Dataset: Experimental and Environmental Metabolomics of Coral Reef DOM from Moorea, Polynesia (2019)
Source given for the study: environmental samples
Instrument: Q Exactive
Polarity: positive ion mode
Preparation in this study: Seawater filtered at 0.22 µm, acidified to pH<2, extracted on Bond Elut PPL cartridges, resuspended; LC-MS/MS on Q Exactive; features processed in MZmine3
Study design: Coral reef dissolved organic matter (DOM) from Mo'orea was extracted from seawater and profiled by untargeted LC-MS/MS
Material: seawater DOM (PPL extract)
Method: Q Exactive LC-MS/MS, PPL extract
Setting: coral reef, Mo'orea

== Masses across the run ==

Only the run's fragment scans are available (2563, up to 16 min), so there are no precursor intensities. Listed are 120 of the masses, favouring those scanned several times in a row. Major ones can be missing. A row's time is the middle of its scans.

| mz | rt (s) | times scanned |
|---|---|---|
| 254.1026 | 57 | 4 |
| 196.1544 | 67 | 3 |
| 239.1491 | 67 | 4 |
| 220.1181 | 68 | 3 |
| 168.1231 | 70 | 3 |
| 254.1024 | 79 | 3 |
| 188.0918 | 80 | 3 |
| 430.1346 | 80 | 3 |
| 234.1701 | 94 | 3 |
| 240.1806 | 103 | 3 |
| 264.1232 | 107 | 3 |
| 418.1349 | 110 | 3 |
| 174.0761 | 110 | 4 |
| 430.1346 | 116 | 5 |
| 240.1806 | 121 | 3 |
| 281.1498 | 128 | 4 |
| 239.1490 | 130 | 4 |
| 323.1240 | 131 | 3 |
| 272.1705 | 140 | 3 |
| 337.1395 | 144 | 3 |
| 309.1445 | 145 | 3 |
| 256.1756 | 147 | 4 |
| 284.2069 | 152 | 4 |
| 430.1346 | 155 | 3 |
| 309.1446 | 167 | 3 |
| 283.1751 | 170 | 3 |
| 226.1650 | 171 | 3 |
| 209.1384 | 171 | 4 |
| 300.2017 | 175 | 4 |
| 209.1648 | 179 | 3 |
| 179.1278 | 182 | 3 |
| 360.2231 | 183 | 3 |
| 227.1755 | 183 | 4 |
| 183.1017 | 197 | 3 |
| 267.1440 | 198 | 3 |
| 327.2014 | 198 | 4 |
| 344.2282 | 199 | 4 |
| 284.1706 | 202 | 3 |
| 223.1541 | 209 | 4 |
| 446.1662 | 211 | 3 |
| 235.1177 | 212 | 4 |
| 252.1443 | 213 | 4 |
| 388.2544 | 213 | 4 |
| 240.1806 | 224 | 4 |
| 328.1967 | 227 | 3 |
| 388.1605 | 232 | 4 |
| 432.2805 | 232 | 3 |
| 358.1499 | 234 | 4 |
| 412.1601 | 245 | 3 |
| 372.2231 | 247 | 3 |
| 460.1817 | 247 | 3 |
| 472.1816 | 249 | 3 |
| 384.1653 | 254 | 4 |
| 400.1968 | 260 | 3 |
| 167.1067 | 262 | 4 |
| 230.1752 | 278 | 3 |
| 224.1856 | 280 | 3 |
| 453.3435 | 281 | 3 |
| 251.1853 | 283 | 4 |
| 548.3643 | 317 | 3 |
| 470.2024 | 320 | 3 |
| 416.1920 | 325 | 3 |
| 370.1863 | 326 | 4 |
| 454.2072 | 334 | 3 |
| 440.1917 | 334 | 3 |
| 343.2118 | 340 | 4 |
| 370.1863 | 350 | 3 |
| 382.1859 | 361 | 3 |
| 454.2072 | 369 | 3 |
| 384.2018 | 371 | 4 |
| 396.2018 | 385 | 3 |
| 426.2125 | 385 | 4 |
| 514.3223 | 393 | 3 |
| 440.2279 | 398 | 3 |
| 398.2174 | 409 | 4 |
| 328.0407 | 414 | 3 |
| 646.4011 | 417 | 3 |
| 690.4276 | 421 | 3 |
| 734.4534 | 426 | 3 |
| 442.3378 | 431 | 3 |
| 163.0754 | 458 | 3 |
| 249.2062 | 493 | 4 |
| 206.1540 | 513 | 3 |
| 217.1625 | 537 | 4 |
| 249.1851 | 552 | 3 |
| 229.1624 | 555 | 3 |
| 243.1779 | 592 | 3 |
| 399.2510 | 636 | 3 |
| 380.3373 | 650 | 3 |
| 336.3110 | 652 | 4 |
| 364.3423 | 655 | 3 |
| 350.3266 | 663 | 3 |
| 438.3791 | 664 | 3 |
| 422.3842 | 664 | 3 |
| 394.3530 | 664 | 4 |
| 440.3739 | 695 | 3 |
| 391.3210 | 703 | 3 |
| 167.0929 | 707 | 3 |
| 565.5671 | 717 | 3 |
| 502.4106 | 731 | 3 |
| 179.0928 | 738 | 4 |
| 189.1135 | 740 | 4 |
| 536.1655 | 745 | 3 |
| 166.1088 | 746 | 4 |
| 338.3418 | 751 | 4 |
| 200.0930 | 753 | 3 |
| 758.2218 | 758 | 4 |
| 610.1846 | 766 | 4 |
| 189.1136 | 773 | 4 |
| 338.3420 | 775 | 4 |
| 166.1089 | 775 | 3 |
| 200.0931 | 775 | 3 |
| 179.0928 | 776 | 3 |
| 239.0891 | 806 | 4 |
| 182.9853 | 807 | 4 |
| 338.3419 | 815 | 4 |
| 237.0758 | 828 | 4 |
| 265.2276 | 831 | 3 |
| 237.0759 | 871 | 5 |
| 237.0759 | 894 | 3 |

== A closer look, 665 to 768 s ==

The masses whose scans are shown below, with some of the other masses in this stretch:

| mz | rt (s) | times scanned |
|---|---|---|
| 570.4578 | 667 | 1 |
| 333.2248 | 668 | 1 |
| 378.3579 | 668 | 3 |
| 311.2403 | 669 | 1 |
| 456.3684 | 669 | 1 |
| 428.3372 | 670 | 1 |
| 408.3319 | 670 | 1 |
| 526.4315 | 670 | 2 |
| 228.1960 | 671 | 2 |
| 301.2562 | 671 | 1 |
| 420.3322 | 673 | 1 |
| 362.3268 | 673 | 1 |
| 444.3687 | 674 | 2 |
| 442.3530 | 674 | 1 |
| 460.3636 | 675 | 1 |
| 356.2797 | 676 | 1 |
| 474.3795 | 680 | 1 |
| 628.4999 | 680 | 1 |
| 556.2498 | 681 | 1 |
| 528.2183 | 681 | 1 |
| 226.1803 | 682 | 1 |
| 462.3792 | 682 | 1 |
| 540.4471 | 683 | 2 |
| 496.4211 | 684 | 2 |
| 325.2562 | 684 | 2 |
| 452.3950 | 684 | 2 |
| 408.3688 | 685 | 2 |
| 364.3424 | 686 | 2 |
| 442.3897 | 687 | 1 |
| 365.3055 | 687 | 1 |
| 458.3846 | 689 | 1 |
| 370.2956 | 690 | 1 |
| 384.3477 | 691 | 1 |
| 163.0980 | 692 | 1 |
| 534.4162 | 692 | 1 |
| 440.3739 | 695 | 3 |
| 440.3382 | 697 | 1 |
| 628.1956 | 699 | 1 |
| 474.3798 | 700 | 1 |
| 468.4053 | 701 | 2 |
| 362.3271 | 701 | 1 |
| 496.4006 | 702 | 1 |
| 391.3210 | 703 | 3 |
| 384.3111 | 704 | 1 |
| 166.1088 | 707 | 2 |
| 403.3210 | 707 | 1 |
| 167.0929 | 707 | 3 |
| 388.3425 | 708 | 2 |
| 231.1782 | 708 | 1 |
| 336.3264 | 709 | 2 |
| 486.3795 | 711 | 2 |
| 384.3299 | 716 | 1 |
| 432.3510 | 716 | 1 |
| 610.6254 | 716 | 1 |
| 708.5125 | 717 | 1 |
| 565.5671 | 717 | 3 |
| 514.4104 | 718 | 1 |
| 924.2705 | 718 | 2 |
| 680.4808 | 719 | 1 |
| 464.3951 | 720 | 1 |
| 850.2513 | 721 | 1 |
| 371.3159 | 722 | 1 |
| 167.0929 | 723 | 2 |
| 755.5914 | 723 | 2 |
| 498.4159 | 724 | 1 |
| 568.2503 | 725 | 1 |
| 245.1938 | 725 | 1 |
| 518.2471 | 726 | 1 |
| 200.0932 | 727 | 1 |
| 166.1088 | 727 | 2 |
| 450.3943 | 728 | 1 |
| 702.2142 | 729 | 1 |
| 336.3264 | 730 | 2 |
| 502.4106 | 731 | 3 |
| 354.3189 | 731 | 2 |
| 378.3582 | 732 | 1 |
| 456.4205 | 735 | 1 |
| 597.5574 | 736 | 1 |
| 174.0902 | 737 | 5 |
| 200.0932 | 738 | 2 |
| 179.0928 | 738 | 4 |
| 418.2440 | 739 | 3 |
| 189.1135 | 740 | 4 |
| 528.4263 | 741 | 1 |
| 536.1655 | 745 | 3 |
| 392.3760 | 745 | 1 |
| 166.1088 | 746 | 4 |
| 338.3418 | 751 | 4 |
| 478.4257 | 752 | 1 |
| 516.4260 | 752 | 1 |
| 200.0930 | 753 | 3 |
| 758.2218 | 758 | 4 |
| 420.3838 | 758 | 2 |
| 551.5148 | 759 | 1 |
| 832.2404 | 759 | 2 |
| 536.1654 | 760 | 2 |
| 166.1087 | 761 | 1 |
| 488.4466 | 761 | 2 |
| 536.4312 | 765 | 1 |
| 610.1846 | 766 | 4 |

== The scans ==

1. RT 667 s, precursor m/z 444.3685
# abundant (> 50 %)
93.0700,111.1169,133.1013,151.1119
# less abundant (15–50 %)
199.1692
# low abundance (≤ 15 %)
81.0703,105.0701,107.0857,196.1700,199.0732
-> Likely formula C25H46O5 ([M+NH4]+, ion C25H50NO5+). This scan alone may not settle the call.

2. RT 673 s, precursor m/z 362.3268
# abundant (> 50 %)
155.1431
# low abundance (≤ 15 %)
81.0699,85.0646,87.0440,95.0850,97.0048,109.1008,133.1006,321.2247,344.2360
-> Ion formula C20H44NO4+; adduct and structure open. This ion alone may not settle the call.

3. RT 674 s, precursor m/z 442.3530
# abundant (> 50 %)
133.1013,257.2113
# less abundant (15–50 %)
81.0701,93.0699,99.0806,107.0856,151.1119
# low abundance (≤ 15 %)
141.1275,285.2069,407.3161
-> Assigned product ions: 257.2113 C15H29O3+, 133.1013 C10H13+. Likely formula C25H44O5 ([M+NH4]+, ion C25H48NO5+).

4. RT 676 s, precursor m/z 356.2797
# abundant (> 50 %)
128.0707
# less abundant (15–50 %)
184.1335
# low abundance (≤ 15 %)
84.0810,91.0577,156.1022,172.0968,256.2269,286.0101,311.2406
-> Fragment formulas: 184.1335 C10H18NO2+, 128.0707 C6H10NO2+, 84.0810 C5H10N+. Ion formula C20H38NO4+; adduct and structure open.

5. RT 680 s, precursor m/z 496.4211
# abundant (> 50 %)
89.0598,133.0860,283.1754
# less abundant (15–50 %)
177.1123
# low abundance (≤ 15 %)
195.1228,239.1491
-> Peaks explained: 283.1754 C12H27O7+, 239.1491 C10H23O6+, 195.1228 C8H19O5+. Likely formula C26H54O7 ([M+NH4]+, ion C26H58NO7+).

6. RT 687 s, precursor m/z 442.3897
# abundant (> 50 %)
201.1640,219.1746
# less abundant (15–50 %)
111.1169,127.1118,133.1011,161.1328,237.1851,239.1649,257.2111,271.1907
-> Ion formula probably C26H52NO4+.

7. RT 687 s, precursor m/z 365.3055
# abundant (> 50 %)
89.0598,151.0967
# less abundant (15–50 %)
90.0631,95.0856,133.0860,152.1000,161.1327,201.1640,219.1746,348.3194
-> Fragments: 219.1746 C15H23O+, 161.1327 C12H17+, 95.0856 C7H11+. Likely formula C23H40O3 ([M+H]+, ion C23H41O3+).

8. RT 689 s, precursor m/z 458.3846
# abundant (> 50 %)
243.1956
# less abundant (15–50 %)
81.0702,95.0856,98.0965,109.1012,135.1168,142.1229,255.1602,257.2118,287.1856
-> Assigned product ions: 287.1856 C15H27O5+, 243.1956 C14H27O3+, 109.1012 C8H13+. Ion formula probably C26H52NO5+.

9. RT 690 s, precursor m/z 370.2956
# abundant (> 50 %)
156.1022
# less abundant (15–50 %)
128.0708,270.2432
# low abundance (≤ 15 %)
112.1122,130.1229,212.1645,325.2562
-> Fragment formulas: 270.2432 C16H32NO2+, 156.1022 C8H14NO2+. Ion formula C21H40NO4+; adduct and structure open.

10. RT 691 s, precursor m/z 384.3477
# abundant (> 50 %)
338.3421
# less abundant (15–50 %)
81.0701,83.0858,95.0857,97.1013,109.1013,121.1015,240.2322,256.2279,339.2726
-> Peaks explained: 338.3421 C22H44NO+, 97.1013 C7H13+. Likely formula C23H45NO3 ([M+H]+, ion C23H46NO3+).

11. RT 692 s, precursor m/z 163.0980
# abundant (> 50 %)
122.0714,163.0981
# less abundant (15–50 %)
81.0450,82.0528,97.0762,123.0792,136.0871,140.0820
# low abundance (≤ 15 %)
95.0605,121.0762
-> Fragments: 136.0871 C7H10N3+, 122.0714 C6H8N3+, 97.0762 C5H9N2+, 81.0450 C4H5N2+. Ion formula C8H11N4+; adduct and structure open.

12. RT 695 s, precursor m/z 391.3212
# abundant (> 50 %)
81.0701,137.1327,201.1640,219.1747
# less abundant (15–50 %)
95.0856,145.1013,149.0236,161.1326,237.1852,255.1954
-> Assigned product ions: 219.1747 C15H23O+, 201.1640 C15H21+, 137.1327 C10H17+, 81.0701 C6H9+. Ion formula C25H43O3+; adduct and structure open.

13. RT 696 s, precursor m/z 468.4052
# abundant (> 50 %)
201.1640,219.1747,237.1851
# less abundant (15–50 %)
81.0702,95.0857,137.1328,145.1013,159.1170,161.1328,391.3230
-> Peaks explained: 237.1851 C15H25O2+, 219.1747 C15H23O+, 201.1640 C15H21+, 161.1328 C12H17+. Ion formula probably C28H54NO4+.

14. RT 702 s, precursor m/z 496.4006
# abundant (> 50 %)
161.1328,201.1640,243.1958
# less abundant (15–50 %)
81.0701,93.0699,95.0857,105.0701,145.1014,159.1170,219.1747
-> Peaks explained: 243.1958 C14H27O3+, 219.1747 C15H23O+, 201.1640 C15H21+, 161.1328 C12H17+. Ion formula C29H54NO5+; adduct and structure open.

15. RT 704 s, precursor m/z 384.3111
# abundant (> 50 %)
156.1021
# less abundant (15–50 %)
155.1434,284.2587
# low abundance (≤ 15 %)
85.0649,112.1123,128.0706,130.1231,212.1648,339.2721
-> Ion formula C22H42NO4+; adduct and structure open.

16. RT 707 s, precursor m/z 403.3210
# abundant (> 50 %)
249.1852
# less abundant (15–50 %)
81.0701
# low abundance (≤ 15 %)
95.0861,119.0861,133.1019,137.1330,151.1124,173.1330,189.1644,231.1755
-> Assigned ions: 249.1852 C16H25O2+, 81.0701 C6H9+. Ion formula probably C26H43O3+.

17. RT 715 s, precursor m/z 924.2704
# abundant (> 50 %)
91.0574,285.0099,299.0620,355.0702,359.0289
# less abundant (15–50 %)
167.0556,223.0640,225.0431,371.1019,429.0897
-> Reads as siloxane background ion.

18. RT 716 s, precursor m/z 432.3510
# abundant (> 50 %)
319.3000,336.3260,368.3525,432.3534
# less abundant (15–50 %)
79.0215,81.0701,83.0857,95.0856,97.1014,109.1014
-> Fragment formulas: 368.3525 C23H46NO2+, 336.3260 C22H42NO+. Ion formula probably C24H50NO3S+.

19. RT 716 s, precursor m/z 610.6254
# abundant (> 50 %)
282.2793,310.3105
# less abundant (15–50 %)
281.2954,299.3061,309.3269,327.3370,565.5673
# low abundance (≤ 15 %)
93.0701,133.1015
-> Ion formula probably C38H80N3O2+. This ion alone may not settle the call.

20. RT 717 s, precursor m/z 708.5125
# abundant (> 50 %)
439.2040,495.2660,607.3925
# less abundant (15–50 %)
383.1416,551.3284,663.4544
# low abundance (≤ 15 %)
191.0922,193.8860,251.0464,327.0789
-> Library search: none. Ranked ion formulas (unconfirmed): C44H71NO4P+, score 0.16. Losses from the precursor: C2H7N to 663.4544.

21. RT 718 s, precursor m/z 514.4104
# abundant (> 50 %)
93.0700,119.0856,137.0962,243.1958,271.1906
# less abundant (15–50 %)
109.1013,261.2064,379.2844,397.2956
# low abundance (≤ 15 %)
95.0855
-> Peaks explained: 271.1906 C15H27O4+, 243.1958 C14H27O3+, 137.0962 C9H13O+, 119.0856 C9H11+. Ion formula C29H56NO6+; adduct and structure open.

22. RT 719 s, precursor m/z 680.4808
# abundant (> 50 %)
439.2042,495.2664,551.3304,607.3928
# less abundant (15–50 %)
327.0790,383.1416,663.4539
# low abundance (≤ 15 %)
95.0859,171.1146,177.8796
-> Fragments: 495.2664 C30H40O4P+, 439.2042 C26H32O4P+. Likely Tris(2,4-di-tert-butylphenyl)phosphate, CC(C)(C)c1ccc(OP(=O)(Oc2ccc(C(C)(C)C)cc2C(C)(C)C)Oc2ccc(C(C)(C)C)cc2C(C)(C)C)c(C(C)(C)C)c1 (C42H63O4P, [M+NH4]+).
Structure candidates for C42H63O4P [M+NH4]+, most likely first:
Tris(2,4-di-tert-butylphenyl)phosphate, CC(C)(C)c1ccc(OP(=O)(Oc2ccc(C(C)(C)C)cc2C(C)(C)C)Oc2ccc(C(C)(C)C)cc2C(C)(C)C)c(C(C)(C)C)c1: 0.84
something else: 0.16

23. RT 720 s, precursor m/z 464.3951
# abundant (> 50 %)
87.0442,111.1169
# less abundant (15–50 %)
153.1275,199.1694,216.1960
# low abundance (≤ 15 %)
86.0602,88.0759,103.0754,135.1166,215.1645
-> Assigned product ions: 216.1960 C12H26NO2+, 199.1694 C12H23O2+, 111.1169 C8H15+, 87.0442 C4H7O2+. Ion formula probably C25H54NO6+.

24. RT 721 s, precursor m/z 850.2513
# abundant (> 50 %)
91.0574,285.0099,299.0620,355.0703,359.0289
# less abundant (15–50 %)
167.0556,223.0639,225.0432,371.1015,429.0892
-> Reads as siloxane background ion.

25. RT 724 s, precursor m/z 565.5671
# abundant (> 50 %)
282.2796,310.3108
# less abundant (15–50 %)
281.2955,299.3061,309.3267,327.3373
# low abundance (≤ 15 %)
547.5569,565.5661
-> Likely N-[2-(hexadecanoylamino)ethyl]octadecanamide, CCCCCCCCCCCCCCCCCC(=O)NCCNC(=O)CCCCCCCCCCCCCCC or a close isomer (C36H72N2O2, [M+H]+).

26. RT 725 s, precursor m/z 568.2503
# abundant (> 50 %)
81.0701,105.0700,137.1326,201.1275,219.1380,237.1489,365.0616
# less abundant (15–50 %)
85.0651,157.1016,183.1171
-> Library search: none. Ranked ion formulas (unconfirmed): C26H38N3O11+, score 0.67. The first would be C26H37N3O11 as [M+H]+. If C26H38N3O11+: assigned ions: 365.0616 C15H13N2O9+, 237.1489 C14H21O3+, 219.1380 C14H19O2+, 81.0701 C6H9+.

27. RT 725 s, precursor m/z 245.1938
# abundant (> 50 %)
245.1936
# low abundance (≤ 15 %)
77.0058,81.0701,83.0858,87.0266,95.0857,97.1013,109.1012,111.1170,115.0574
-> Fragment formulas: 97.1013 C7H13+, 87.0266 C4H7S+, 83.0858 C6H11+, 81.0701 C6H9+. Likely formula C14H28OS ([M+H]+, ion C14H29OS+).

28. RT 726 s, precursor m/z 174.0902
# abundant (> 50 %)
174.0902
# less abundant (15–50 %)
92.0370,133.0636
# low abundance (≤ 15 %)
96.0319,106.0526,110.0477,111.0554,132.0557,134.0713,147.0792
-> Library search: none. No formula scored well. Losses from the precursor: HCN to 147.0792. By mass alone: 134.0713 C7H8N3+, 132.0557 C7H6N3+.

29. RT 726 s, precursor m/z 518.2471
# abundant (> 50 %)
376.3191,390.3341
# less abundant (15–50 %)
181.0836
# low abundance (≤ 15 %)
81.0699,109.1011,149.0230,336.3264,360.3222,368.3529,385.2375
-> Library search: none. No formula scored well. By mass alone: 149.0230 C8H5O3+, 109.1011 C8H13+, 81.0699 C6H9+.

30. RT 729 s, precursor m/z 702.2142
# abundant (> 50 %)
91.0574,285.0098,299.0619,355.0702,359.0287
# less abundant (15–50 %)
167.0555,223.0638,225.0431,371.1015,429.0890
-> Reads as siloxane background ion.

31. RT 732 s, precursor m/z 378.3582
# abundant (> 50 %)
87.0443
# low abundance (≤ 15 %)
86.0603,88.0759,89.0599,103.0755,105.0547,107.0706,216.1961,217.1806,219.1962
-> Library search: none. No formula scored well. By mass alone: 107.0706 C4H11O3+, 89.0599 C4H9O2+, 88.0759 C4H10NO+, 87.0443 C4H7O2+, 86.0603 C4H8NO+.

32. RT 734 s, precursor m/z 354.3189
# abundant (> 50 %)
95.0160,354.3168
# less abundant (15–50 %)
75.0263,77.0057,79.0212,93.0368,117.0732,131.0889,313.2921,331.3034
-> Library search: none. No formula scored well.

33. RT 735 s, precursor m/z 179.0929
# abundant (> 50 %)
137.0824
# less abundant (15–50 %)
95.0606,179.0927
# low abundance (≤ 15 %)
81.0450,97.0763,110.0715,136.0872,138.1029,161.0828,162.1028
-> Fragment formulas: 161.0828 C8H9N4+, 137.0824 C6H9N4+, 136.0872 C7H10N3+, 110.0715 C5H8N3+, 95.0606 C5H7N2+, 81.0450 C4H5N2+. Likely formula C8H10N4O ([M+H]+, ion C8H11N4O+).

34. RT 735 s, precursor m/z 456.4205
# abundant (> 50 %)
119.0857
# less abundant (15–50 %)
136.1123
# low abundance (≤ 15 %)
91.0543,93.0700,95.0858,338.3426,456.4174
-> Fragments: 136.1123 C9H14N+, 119.0857 C9H11+, 93.0700 C7H9+, 91.0543 C7H7+. Ion formula C31H54NO+; adduct and structure open.

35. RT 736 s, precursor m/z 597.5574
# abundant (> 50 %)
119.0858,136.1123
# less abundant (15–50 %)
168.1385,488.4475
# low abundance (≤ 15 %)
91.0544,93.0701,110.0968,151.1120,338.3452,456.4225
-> Ion formula probably C36H73N2O4+. This ion alone may not settle the call.

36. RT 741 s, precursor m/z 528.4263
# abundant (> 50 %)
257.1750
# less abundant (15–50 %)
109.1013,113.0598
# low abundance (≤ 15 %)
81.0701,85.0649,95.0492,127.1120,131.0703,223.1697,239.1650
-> Fragment formulas: 257.1750 C14H25O4+, 131.0703 C6H11O3+, 113.0598 C6H9O2+, 109.1013 C8H13+. Ion formula probably C30H58NO6+.

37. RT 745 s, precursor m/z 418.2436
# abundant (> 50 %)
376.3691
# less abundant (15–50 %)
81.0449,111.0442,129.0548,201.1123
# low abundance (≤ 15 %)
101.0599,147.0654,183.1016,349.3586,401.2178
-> Ion formula C20H36NO8+; adduct and structure open. This scan alone may not settle the call. Some main peaks are unassigned, so the spectrum may be mixed.

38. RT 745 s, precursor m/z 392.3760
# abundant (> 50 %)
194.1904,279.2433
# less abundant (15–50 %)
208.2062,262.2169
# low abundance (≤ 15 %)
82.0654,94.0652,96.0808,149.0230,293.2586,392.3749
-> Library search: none. No formula scored well. By mass alone: 96.0808 C6H10N+, 94.0652 C6H8N+, 82.0654 C5H8N+.

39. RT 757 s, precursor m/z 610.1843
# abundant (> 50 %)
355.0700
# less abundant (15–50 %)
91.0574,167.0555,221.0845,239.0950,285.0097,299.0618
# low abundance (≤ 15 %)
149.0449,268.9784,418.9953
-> Reads as siloxane background ion.

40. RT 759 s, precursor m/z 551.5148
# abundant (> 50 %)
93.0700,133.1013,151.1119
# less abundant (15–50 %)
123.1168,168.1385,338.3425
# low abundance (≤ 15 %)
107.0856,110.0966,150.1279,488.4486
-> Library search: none. Ranked ion formulas (unconfirmed): C34H67N2O3+, score 0.68. The first would be C34H66N2O3 as [M+H]+. If C34H67N2O3+: peaks explained: 338.3425 C22H44NO+, 151.1119 C10H15O+, 133.1013 C10H13+, 93.0700 C7H9+.

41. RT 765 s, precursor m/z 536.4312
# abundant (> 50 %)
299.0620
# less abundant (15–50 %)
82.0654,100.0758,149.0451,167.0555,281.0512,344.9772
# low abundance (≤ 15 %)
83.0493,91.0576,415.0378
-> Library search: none. No formula scored well. By mass alone: 100.0758 C5H10NO+, 83.0493 C5H7O+, 82.0654 C5H8N+.

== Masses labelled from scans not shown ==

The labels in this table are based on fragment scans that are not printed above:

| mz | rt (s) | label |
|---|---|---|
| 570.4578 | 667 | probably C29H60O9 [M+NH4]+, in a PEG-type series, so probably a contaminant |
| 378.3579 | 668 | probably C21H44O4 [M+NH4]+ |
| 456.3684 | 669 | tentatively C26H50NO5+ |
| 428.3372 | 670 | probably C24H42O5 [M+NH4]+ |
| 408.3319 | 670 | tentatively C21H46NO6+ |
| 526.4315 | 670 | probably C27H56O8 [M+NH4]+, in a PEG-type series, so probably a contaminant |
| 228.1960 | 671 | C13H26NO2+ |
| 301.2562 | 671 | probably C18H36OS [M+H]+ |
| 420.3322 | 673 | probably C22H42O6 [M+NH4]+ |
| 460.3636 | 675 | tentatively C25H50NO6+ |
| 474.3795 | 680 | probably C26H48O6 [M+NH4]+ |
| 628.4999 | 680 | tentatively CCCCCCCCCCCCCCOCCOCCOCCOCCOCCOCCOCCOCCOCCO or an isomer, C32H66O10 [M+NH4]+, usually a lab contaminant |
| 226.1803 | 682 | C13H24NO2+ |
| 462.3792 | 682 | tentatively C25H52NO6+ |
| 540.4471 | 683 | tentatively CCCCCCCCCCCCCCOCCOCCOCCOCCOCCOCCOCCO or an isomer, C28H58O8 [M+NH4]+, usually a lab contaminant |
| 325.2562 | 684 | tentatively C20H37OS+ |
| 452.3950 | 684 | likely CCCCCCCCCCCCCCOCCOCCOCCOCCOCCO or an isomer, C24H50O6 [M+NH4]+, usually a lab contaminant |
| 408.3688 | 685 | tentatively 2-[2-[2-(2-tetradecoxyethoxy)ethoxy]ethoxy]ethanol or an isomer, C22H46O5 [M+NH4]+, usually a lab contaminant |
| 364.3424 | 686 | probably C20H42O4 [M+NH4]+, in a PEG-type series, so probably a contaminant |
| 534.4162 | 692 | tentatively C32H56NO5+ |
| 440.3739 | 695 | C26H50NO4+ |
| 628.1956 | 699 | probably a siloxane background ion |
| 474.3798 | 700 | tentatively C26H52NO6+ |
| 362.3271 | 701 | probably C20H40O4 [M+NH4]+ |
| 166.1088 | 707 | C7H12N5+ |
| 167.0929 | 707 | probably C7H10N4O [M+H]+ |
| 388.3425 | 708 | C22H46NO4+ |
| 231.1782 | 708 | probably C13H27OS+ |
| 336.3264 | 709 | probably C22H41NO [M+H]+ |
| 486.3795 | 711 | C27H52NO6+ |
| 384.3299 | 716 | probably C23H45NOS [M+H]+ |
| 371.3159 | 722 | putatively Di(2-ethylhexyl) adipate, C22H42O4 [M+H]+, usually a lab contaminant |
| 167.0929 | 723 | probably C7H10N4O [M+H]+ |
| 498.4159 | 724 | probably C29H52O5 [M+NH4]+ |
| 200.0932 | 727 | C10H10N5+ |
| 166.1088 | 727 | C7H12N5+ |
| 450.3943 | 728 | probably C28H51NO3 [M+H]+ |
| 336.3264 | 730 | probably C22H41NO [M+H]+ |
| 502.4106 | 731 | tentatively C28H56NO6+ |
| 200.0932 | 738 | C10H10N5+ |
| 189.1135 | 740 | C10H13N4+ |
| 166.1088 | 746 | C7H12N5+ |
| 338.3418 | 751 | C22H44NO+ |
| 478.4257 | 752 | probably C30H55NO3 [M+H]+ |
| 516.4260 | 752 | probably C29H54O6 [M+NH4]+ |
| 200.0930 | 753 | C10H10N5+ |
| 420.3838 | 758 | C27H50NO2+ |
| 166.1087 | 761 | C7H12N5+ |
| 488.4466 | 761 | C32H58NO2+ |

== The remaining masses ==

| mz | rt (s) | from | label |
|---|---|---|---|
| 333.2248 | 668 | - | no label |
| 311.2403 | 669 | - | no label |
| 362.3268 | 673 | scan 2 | probably C20H44NO4+ |
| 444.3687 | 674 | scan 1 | probably C25H46O5 [M+NH4]+ |
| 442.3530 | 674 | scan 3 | probably C25H44O5 [M+NH4]+ |
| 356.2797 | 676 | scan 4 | C20H38NO4+ |
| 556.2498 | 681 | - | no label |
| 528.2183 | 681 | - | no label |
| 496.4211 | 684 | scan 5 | probably C26H54O7 [M+NH4]+, in a PEG-type series, so probably a contaminant |
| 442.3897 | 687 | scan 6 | tentatively C26H52NO4+ |
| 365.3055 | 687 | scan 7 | probably C23H40O3 [M+H]+ |
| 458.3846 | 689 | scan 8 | tentatively C26H52NO5+ |
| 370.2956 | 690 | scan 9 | C21H40NO4+ |
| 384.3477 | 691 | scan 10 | probably C23H45NO3 [M+H]+ |
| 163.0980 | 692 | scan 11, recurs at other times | C8H11N4+ (perhaps background, or a peak's tail) |
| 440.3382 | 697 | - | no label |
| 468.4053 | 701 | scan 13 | tentatively C28H54NO4+ |
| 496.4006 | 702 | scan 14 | C29H54NO5+ |
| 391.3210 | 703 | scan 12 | C25H43O3+ |
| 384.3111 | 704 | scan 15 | C22H42NO4+ |
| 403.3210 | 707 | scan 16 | tentatively C26H43O3+ |
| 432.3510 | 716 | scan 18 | tentatively C24H50NO3S+ |
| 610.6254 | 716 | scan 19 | tentatively C38H80N3O2+ |
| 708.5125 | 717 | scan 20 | no label |
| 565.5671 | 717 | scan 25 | likely N-[2-(hexadecanoylamino)ethyl]octadecanamide or an isomer, C36H72N2O2 [M+H]+, usually a lab contaminant |
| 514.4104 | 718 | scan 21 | C29H56NO6+ |
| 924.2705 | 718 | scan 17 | probably a siloxane background ion |
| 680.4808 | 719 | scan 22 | likely Tris(2,4-di-tert-butylphenyl)phosphate, C42H63O4P [M+NH4]+, usually a lab contaminant |
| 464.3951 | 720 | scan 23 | tentatively C25H54NO6+ |
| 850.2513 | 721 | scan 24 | probably a siloxane background ion |
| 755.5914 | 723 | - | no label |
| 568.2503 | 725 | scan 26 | no label |
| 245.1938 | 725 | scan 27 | probably C14H28OS [M+H]+ |
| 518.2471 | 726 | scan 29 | no label |
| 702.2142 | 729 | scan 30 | probably a siloxane background ion |
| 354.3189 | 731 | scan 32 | no label |
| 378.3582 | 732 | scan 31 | no label |
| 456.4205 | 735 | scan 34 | C31H54NO+ |
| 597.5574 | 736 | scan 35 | tentatively C36H73N2O4+ |
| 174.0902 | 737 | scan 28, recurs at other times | no label (perhaps background, or a peak's tail) |
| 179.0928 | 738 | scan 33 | probably C8H10N4O [M+H]+ |
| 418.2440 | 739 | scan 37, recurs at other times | probably C20H36NO8+ (the spectrum may be mixed) (perhaps background, or a peak's tail) |
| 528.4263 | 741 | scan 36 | tentatively C30H58NO6+ |
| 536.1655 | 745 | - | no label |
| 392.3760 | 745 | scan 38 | no label |
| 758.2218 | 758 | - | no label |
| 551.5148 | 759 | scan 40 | no label |
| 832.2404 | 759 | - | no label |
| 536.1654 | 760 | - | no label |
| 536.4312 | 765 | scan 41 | no label |
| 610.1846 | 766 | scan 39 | probably a siloxane background ion |